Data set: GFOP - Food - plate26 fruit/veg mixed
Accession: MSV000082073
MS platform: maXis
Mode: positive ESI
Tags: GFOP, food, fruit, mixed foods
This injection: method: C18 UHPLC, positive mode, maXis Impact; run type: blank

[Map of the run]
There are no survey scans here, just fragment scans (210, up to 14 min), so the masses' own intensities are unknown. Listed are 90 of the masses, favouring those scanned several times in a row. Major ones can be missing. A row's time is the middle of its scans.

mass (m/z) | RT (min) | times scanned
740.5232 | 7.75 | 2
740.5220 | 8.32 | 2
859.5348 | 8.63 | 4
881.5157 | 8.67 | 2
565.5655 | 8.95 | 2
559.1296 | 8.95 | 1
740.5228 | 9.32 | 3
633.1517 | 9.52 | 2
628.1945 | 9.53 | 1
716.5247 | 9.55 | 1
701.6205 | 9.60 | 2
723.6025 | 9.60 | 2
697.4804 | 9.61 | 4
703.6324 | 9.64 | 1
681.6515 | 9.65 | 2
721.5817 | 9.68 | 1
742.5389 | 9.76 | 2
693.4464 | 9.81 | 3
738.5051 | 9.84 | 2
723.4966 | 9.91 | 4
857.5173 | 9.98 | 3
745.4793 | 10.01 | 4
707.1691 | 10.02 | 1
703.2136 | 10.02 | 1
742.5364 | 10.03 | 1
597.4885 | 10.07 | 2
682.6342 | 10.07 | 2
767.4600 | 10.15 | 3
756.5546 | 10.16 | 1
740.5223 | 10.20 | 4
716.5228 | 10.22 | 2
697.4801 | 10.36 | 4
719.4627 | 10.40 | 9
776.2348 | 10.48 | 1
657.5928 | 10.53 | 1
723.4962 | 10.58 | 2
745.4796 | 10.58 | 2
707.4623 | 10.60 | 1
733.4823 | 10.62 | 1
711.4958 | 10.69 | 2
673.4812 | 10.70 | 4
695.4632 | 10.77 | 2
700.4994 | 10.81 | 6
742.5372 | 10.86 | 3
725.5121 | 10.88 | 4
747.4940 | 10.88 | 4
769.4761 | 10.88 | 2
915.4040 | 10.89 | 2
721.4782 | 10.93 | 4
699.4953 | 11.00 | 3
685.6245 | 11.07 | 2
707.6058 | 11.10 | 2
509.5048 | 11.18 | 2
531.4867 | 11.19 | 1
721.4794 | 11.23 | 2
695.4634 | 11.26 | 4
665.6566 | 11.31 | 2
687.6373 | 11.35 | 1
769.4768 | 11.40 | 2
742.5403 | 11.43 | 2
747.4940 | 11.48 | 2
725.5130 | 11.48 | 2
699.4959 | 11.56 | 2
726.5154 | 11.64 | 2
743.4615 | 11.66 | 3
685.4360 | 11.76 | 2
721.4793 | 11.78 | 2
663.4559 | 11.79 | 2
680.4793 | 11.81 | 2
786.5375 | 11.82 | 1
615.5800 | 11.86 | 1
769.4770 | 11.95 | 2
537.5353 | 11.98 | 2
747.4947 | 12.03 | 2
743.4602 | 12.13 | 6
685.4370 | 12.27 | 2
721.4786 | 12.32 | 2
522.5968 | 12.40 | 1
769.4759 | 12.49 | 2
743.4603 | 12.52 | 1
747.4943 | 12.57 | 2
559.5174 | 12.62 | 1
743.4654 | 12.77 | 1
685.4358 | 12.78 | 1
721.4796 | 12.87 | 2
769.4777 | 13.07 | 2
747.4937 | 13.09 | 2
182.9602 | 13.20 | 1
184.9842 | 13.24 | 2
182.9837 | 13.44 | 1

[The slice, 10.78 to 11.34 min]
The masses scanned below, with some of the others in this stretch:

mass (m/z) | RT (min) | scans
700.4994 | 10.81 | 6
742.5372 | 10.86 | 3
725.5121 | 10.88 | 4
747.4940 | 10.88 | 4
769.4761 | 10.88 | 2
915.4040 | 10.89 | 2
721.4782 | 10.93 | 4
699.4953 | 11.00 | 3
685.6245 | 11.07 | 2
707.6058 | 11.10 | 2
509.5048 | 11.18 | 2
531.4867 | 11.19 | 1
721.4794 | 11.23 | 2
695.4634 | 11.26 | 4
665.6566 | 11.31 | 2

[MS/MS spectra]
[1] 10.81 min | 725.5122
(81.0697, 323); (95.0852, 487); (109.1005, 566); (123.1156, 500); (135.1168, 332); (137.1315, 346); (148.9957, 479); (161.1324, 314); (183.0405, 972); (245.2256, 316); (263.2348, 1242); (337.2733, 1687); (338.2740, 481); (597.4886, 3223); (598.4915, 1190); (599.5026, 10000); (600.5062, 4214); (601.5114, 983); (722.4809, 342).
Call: Ion C41H74O8P+, likely [M+H]+ of C41H73O8P; structure open. Confidence 0.98.
Peak assignments:
  m/z 95.0852 C7H11+
  m/z 109.1005 C8H13+
  m/z 123.1156 C9H15+
  m/z 183.0405 C5H12O5P+
  m/z 263.2348 C18H31O+
  m/z 337.2733 C21H37O3+

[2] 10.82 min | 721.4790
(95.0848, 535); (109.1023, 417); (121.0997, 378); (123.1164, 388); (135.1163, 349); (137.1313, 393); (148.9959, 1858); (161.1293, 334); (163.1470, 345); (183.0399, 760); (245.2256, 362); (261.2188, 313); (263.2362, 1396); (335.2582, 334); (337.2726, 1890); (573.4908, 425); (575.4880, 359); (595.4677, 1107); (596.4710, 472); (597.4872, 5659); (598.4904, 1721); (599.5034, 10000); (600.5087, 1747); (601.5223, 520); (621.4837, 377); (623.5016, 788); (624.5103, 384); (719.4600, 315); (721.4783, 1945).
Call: Ion C39H71NaO8P+, likely [M+Na]+ of C39H71O8P; structure open. Confidence 0.86.
Peak assignments:
  m/z 95.0848 C7H11+
  m/z 109.1023 C8H13+
  m/z 573.4908 C37H65O4+
  m/z 597.4872 C37H66NaO4+
  m/z 623.5016 C39H68NaO4+
  m/z 721.4783 C39H71NaO8P+ (precursor)

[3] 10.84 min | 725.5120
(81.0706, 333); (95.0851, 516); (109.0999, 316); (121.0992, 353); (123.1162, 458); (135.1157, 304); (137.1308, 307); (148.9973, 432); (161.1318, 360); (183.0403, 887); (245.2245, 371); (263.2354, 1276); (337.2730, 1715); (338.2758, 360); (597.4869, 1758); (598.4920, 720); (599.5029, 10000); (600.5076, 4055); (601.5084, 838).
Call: Ion C41H74O8P+, likely [M+H]+ of C41H73O8P; structure open. Confidence 0.98.
Peak assignments:
  m/z 95.0851 C7H11+
  m/z 123.1162 C9H15+
  m/z 183.0403 C5H12O5P+
  m/z 263.2354 C18H31O+
  m/z 337.2730 C21H37O3+

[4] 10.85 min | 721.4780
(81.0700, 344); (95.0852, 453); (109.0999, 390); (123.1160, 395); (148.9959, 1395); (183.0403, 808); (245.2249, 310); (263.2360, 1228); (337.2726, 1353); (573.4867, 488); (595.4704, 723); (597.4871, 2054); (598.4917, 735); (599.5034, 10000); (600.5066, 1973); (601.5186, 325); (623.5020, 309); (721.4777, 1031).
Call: Ion C39H71NaO8P+, likely [M+Na]+ of C39H71O8P; structure open. Confidence 0.87. Class: Glycerophospholipids.
Peak assignments:
  m/z 95.0852 C7H11+
  m/z 597.4871 C37H66NaO4+
  m/z 721.4777 C39H71NaO8P+ (precursor)

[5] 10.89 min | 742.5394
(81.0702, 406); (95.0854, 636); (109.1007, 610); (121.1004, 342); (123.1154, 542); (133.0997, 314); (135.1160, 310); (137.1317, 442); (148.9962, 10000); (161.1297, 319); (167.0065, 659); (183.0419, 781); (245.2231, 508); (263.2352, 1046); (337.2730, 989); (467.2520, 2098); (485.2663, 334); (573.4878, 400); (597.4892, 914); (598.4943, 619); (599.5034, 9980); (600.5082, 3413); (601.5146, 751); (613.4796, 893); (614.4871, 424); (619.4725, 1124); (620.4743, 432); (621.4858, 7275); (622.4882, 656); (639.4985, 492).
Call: Appears at about the same time as scan 1, and together they fit one molecule, C41H73O8P, as [M+H]+ there and [M+NH4]+ here. That would make the ion C41H77NO8P+.
Peak assignments:
  m/z 81.0702 C6H9+
  m/z 95.0854 C7H11+
  m/z 109.1007 C8H13+
  m/z 123.1154 C9H15+
  m/z 137.1317 C10H17+
  m/z 263.2352 C18H31O+
  m/z 337.2730 C21H37O3+
  m/z 598.4943 C35H69NO4P+
  m/z 614.4871 C35H69NO5P+
  m/z 619.4725 C34H68O7P+
  m/z 621.4858 C34H70O7P+

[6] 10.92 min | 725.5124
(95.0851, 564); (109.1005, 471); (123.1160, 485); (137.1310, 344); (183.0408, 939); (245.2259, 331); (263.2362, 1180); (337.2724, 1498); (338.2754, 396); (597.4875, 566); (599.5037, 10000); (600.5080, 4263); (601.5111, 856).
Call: Ion C41H74O8P+, likely [M+H]+ of C41H73O8P; structure open. Confidence 0.98.
Peak assignments:
  m/z 95.0851 C7H11+
  m/z 109.1005 C8H13+
  m/z 123.1160 C9H15+
  m/z 183.0408 C5H12O5P+
  m/z 263.2362 C18H31O+
  m/z 337.2724 C21H37O3+

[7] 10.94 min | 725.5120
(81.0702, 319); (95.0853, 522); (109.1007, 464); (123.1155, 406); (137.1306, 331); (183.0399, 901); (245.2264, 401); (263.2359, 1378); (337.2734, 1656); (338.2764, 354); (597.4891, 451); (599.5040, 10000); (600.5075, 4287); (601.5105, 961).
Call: Ion C41H74O8P+, likely [M+H]+ of C41H73O8P; structure open. Confidence 0.98.
Peak assignments:
  m/z 95.0853 C7H11+
  m/z 109.1007 C8H13+
  m/z 123.1155 C9H15+
  m/z 183.0399 C5H12O5P+
  m/z 245.2264 C18H29+
  m/z 263.2359 C18H31O+
  m/z 337.2734 C21H37O3+

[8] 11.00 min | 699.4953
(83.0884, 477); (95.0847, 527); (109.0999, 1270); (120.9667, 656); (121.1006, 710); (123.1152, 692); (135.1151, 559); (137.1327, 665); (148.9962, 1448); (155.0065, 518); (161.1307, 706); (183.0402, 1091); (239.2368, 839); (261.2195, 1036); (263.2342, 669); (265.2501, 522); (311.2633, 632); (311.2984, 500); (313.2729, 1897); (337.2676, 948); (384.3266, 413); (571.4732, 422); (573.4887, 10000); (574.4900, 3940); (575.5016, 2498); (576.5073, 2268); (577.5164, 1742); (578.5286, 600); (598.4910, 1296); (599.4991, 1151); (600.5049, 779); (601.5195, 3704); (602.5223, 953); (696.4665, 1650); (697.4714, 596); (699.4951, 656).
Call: Appears at about the same time as scan 2, and the two masses fit one molecule, C39H71O8P, as [M+Na]+ there and [M+H]+ here. Tentatively CCCCCC=CCC=CCCCCCCCC(=O)OC(COC(=O)CCCCCCCC=CCCCCCC)COP(=O)(O)OCC or a related isomer (C39H71O8P, [M+H]+). Confidence 0.53. Class: Glycerophospholipids.
Peak assignments:
  m/z 95.0847 C7H11+
  m/z 109.0999 C8H13+
  m/z 120.9667 C2H2O4P+
  m/z 121.1006 C9H13+
  m/z 123.1152 C9H15+
  m/z 135.1151 C10H15+
  m/z 137.1327 C10H17+
  m/z 161.1307 C12H17+
  m/z 183.0402 C5H12O5P+
  m/z 239.2368 C16H31O+
  m/z 261.2195 C18H29O+
  m/z 263.2342 C18H31O+
  m/z 265.2501 C18H33O+
  m/z 313.2729 C19H37O3+
  m/z 571.4732 C37H63O4+
  m/z 573.4887 C37H65O4+
  m/z 575.5016 C37H67O4+
  m/z 577.5164 C37H69O4+
  m/z 601.5195 C39H69O4+
  m/z 699.4951 C39H72O8P+ (precursor)

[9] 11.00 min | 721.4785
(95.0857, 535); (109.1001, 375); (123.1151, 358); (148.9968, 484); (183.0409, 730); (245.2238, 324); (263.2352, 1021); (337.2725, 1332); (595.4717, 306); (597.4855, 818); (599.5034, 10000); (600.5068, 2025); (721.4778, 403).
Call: Appears at about the same time as scan 8, and the two masses fit one molecule, C39H71O8P, as [M+H]+ there and [M+Na]+ here. The ion is then C39H71NaO8P+.
Peak assignments:
  m/z 95.0857 C7H11+
  m/z 597.4855 C37H66NaO4+
  m/z 721.4778 C39H71NaO8P+ (precursor)

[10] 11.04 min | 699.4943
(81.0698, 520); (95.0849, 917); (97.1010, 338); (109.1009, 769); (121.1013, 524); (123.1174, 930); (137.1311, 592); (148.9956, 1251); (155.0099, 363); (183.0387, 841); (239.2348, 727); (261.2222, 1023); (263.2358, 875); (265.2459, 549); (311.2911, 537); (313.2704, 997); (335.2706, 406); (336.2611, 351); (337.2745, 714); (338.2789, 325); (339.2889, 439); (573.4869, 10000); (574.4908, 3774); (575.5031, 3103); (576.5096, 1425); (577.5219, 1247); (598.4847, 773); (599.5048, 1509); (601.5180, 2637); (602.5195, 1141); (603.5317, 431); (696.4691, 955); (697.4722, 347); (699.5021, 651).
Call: This mass peaks at the same time as that of scan 2, and together they fit one molecule, C39H71O8P, as [M+Na]+ there and [M+H]+ here. Tentatively CCCCCC=CCC=CCCCCCCCC(=O)OC(COC(=O)CCCCCCCC=CCCCCCC)COP(=O)(O)OCC or a related isomer (C39H71O8P, [M+H]+). Confidence 0.53. Class: Glycerophospholipids.
Peak assignments:
  m/z 81.0698 C6H9+
  m/z 95.0849 C7H11+
  m/z 109.1009 C8H13+
  m/z 121.1013 C9H13+
  m/z 123.1174 C9H15+
  m/z 137.1311 C10H17+
  m/z 239.2348 C16H31O+
  m/z 261.2222 C18H29O+
  m/z 263.2358 C18H31O+
  m/z 311.2911 C20H39O2+
  m/z 313.2704 C19H37O3+
  m/z 337.2745 C21H37O3+
  m/z 339.2889 C21H39O3+
  m/z 573.4869 C37H65O4+
  m/z 575.5031 C37H67O4+
  m/z 577.5219 C37H69O4+
  m/z 601.5180 C39H69O4+
  m/z 603.5317 C39H71O4+
  m/z 699.5021 C39H72O8P+ (precursor)

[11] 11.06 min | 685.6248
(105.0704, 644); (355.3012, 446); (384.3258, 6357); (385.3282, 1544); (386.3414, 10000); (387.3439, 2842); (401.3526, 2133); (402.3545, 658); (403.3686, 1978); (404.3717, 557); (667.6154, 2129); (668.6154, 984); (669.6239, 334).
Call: Tentative composition C44H81N2O3+. Confidence 0.59.
Peak assignments:
  m/z 105.0704 C8H9+
  m/z 355.3012 C25H39O+
  m/z 384.3258 C26H42NO+
  m/z 386.3414 C26H44NO+
  m/z 401.3526 C26H45N2O+
  m/z 403.3686 C26H47N2O+
  m/z 667.6154 C44H79N2O2+
Candidates for C44H80N2O3 [M+H]+, with the chance of each:
  CCCCCCCCCCCCCCCCCC(=O)NCc1cccc(CNC(=O)CCCCCCCCCCC(O)CCCCCC)c1: 26%
  not listed: 74%

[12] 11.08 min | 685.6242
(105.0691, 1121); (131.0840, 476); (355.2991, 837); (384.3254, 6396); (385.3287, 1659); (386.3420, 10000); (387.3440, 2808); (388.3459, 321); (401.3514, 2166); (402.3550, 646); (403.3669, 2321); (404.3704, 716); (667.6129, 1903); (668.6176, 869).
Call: Tentative composition C44H81N2O3+. Confidence 0.59.
Peak assignments:
  m/z 105.0691 C8H9+
  m/z 131.0840 C10H11+
  m/z 355.2991 C25H39O+
  m/z 384.3254 C26H42NO+
  m/z 386.3420 C26H44NO+
  m/z 401.3514 C26H45N2O+
  m/z 403.3669 C26H47N2O+
  m/z 667.6129 C44H79N2O2+
Candidates for C44H80N2O3 [M+H]+, with the chance of each:
  CCCCCCCCCCCCCCCCCC(=O)NCc1cccc(CNC(=O)CCCCCCCCCCC(O)CCCCCC)c1: 26%
  not listed: 74%

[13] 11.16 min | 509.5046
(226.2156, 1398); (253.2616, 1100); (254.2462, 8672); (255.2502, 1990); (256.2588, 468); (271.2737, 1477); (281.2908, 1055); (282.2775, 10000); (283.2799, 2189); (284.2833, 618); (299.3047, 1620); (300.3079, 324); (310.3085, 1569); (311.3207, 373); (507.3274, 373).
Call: Tentatively N-[2-(tetradecanoylamino)ethyl]hexadecanamide, CCCCCCCCCCCCCCCC(=O)NCCNC(=O)CCCCCCCCCCCCC or a related isomer (C32H64N2O2, [M+H]+). Confidence 0.50. Class: Fatty Acyls.
Peak assignments:
  m/z 226.2156 C14H28NO+
  m/z 253.2616 C16H33N2+
  m/z 254.2462 C16H32NO+
  m/z 271.2737 C16H35N2O+
  m/z 282.2775 C18H36NO+
  m/z 299.3047 C18H39N2O+
  m/z 310.3085 C20H40NO+

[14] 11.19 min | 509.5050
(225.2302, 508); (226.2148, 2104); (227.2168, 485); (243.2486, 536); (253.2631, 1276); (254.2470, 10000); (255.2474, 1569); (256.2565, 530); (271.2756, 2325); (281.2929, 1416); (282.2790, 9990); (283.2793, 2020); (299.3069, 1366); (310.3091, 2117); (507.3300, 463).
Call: Tentatively N-[2-(tetradecanoylamino)ethyl]hexadecanamide, CCCCCCCCCCCCCCCC(=O)NCCNC(=O)CCCCCCCCCCCCC or a related isomer (C32H64N2O2, [M+H]+). Confidence 0.50. Class: Fatty Acyls.
Peak assignments:
  m/z 225.2302 C14H29N2+
  m/z 226.2148 C14H28NO+
  m/z 253.2631 C16H33N2+
  m/z 254.2470 C16H32NO+
  m/z 271.2756 C16H35N2O+
  m/z 281.2929 C18H37N2+
  m/z 282.2790 C18H36NO+
  m/z 299.3069 C18H39N2O+
  m/z 310.3091 C20H40NO+

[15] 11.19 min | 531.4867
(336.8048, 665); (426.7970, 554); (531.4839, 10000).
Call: Comes out with scan 13, and together they fit one molecule, C32H64N2O2, as [M+H]+ there and [M+Na]+ here. The ion is then C32H64N2NaO2+.

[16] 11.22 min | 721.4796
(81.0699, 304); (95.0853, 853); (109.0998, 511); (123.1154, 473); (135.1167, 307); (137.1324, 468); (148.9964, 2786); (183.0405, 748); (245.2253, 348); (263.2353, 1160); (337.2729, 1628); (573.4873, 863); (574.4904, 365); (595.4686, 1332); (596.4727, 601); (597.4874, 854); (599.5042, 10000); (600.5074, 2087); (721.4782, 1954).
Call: Ion C39H71NaO8P+, likely [M+Na]+ of C39H71O8P; structure open. Confidence 0.87. Class: Glycerophospholipids.
Peak assignments:
  m/z 95.0853 C7H11+
  m/z 137.1324 C10H17+
  m/z 597.4874 C37H66NaO4+
  m/z 721.4782 C39H71NaO8P+ (precursor)

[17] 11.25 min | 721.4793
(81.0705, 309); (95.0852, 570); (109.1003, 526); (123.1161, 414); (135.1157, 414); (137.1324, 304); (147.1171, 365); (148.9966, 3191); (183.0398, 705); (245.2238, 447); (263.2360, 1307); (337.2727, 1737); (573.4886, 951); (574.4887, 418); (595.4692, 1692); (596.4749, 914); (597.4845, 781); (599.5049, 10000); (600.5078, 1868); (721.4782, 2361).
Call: Ion C39H71NaO8P+, likely [M+Na]+ of C39H71O8P; structure open. Confidence 0.88. Class: Glycerophospholipids.
Peak assignments:
  m/z 95.0852 C7H11+
  m/z 109.1003 C8H13+
  m/z 123.1161 C9H15+
  m/z 597.4845 C37H66NaO4+
  m/z 721.4782 C39H71NaO8P+ (precursor)

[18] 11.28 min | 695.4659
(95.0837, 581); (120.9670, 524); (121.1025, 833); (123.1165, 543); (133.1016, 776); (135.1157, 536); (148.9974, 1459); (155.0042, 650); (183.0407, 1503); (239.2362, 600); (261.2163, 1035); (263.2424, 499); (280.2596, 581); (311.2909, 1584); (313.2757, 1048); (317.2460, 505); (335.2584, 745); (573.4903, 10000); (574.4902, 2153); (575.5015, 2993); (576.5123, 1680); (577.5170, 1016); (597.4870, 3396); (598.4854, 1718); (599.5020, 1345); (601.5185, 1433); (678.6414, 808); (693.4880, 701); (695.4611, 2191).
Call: Mass differences fit H3PO4 to 597.4870. Low-mass fragments fit 133.1016 C10H13+, 121.1025 C9H13+.

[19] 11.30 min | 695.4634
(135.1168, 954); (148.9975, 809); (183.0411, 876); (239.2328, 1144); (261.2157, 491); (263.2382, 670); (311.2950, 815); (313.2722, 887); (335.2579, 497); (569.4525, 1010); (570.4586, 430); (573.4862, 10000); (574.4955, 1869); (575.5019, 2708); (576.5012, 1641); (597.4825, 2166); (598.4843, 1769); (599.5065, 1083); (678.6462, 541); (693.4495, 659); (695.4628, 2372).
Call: Mass differences fit H3PO4 to 597.4825. Low-mass fragments fit 135.1168 C10H15+.

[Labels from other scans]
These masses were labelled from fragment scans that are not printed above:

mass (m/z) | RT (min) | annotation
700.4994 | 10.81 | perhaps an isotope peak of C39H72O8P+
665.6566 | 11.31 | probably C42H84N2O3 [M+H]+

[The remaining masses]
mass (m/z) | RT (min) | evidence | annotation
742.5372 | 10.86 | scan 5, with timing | probably [M+NH4]+ of the molecule that gives 725.5121 (C41H73O8P)
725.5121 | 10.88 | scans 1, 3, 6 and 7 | probably C41H73O8P [M+H]+
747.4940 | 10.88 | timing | probably [M+Na]+ of the molecule that gives 725.5121 (C41H73O8P)
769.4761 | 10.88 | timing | probably [M+2Na-H]+ of the molecule that gives 725.5121 (C41H73O8P)
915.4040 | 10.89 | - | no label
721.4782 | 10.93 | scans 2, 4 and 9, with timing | probably [M+Na]+ of the molecule that gives 699.4953 (C39H71O8P)
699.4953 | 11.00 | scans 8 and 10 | tentatively CCCCCC=CCC=CCCCCCCCC(=O)OC(COC(=O)CCCCCCCC=CCCCCCC)COP(=O)(O)OCC or an isomer, C39H71O8P [M+H]+
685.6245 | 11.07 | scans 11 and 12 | tentatively C44H81N2O3+
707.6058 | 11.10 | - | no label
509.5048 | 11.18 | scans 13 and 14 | tentatively N-[2-(tetradecanoylamino)ethyl]hexadecanamide or an isomer, C32H64N2O2 [M+H]+, usually a lab contaminant
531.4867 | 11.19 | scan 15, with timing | probably [M+Na]+ of the molecule that gives 509.5048 (C32H64N2O2), usually a lab contaminant
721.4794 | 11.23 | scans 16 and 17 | probably C39H71O8P [M+Na]+
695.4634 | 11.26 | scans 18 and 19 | no label

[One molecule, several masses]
- At 10.88 min, 4 masses probably come from one molecule, C41H73O8P: 725.5121 [M+H]+, 747.4940 [M+Na]+, 742.5372 [M+NH4]+ and 769.4761 [M+2Na-H]+.
- At 11.00 min, 2 masses probably come from one molecule, tentatively CCCCCC=CCC=CCCCCCCCC(=O)OC(COC(=O)CCCCCCCC=CCCCCCC)COP(=O)(O)OCC or an isomer (C39H71O8P): 699.4953 [M+H]+ and 721.4782 [M+Na]+.
- At 11.18 min, 2 masses probably come from one molecule, tentatively N-[2-(tetradecanoylamino)ethyl]hexadecanamide or an isomer (C32H64N2O2), usually a lab contaminant: 509.5048 [M+H]+ and 531.4867 [M+Na]+.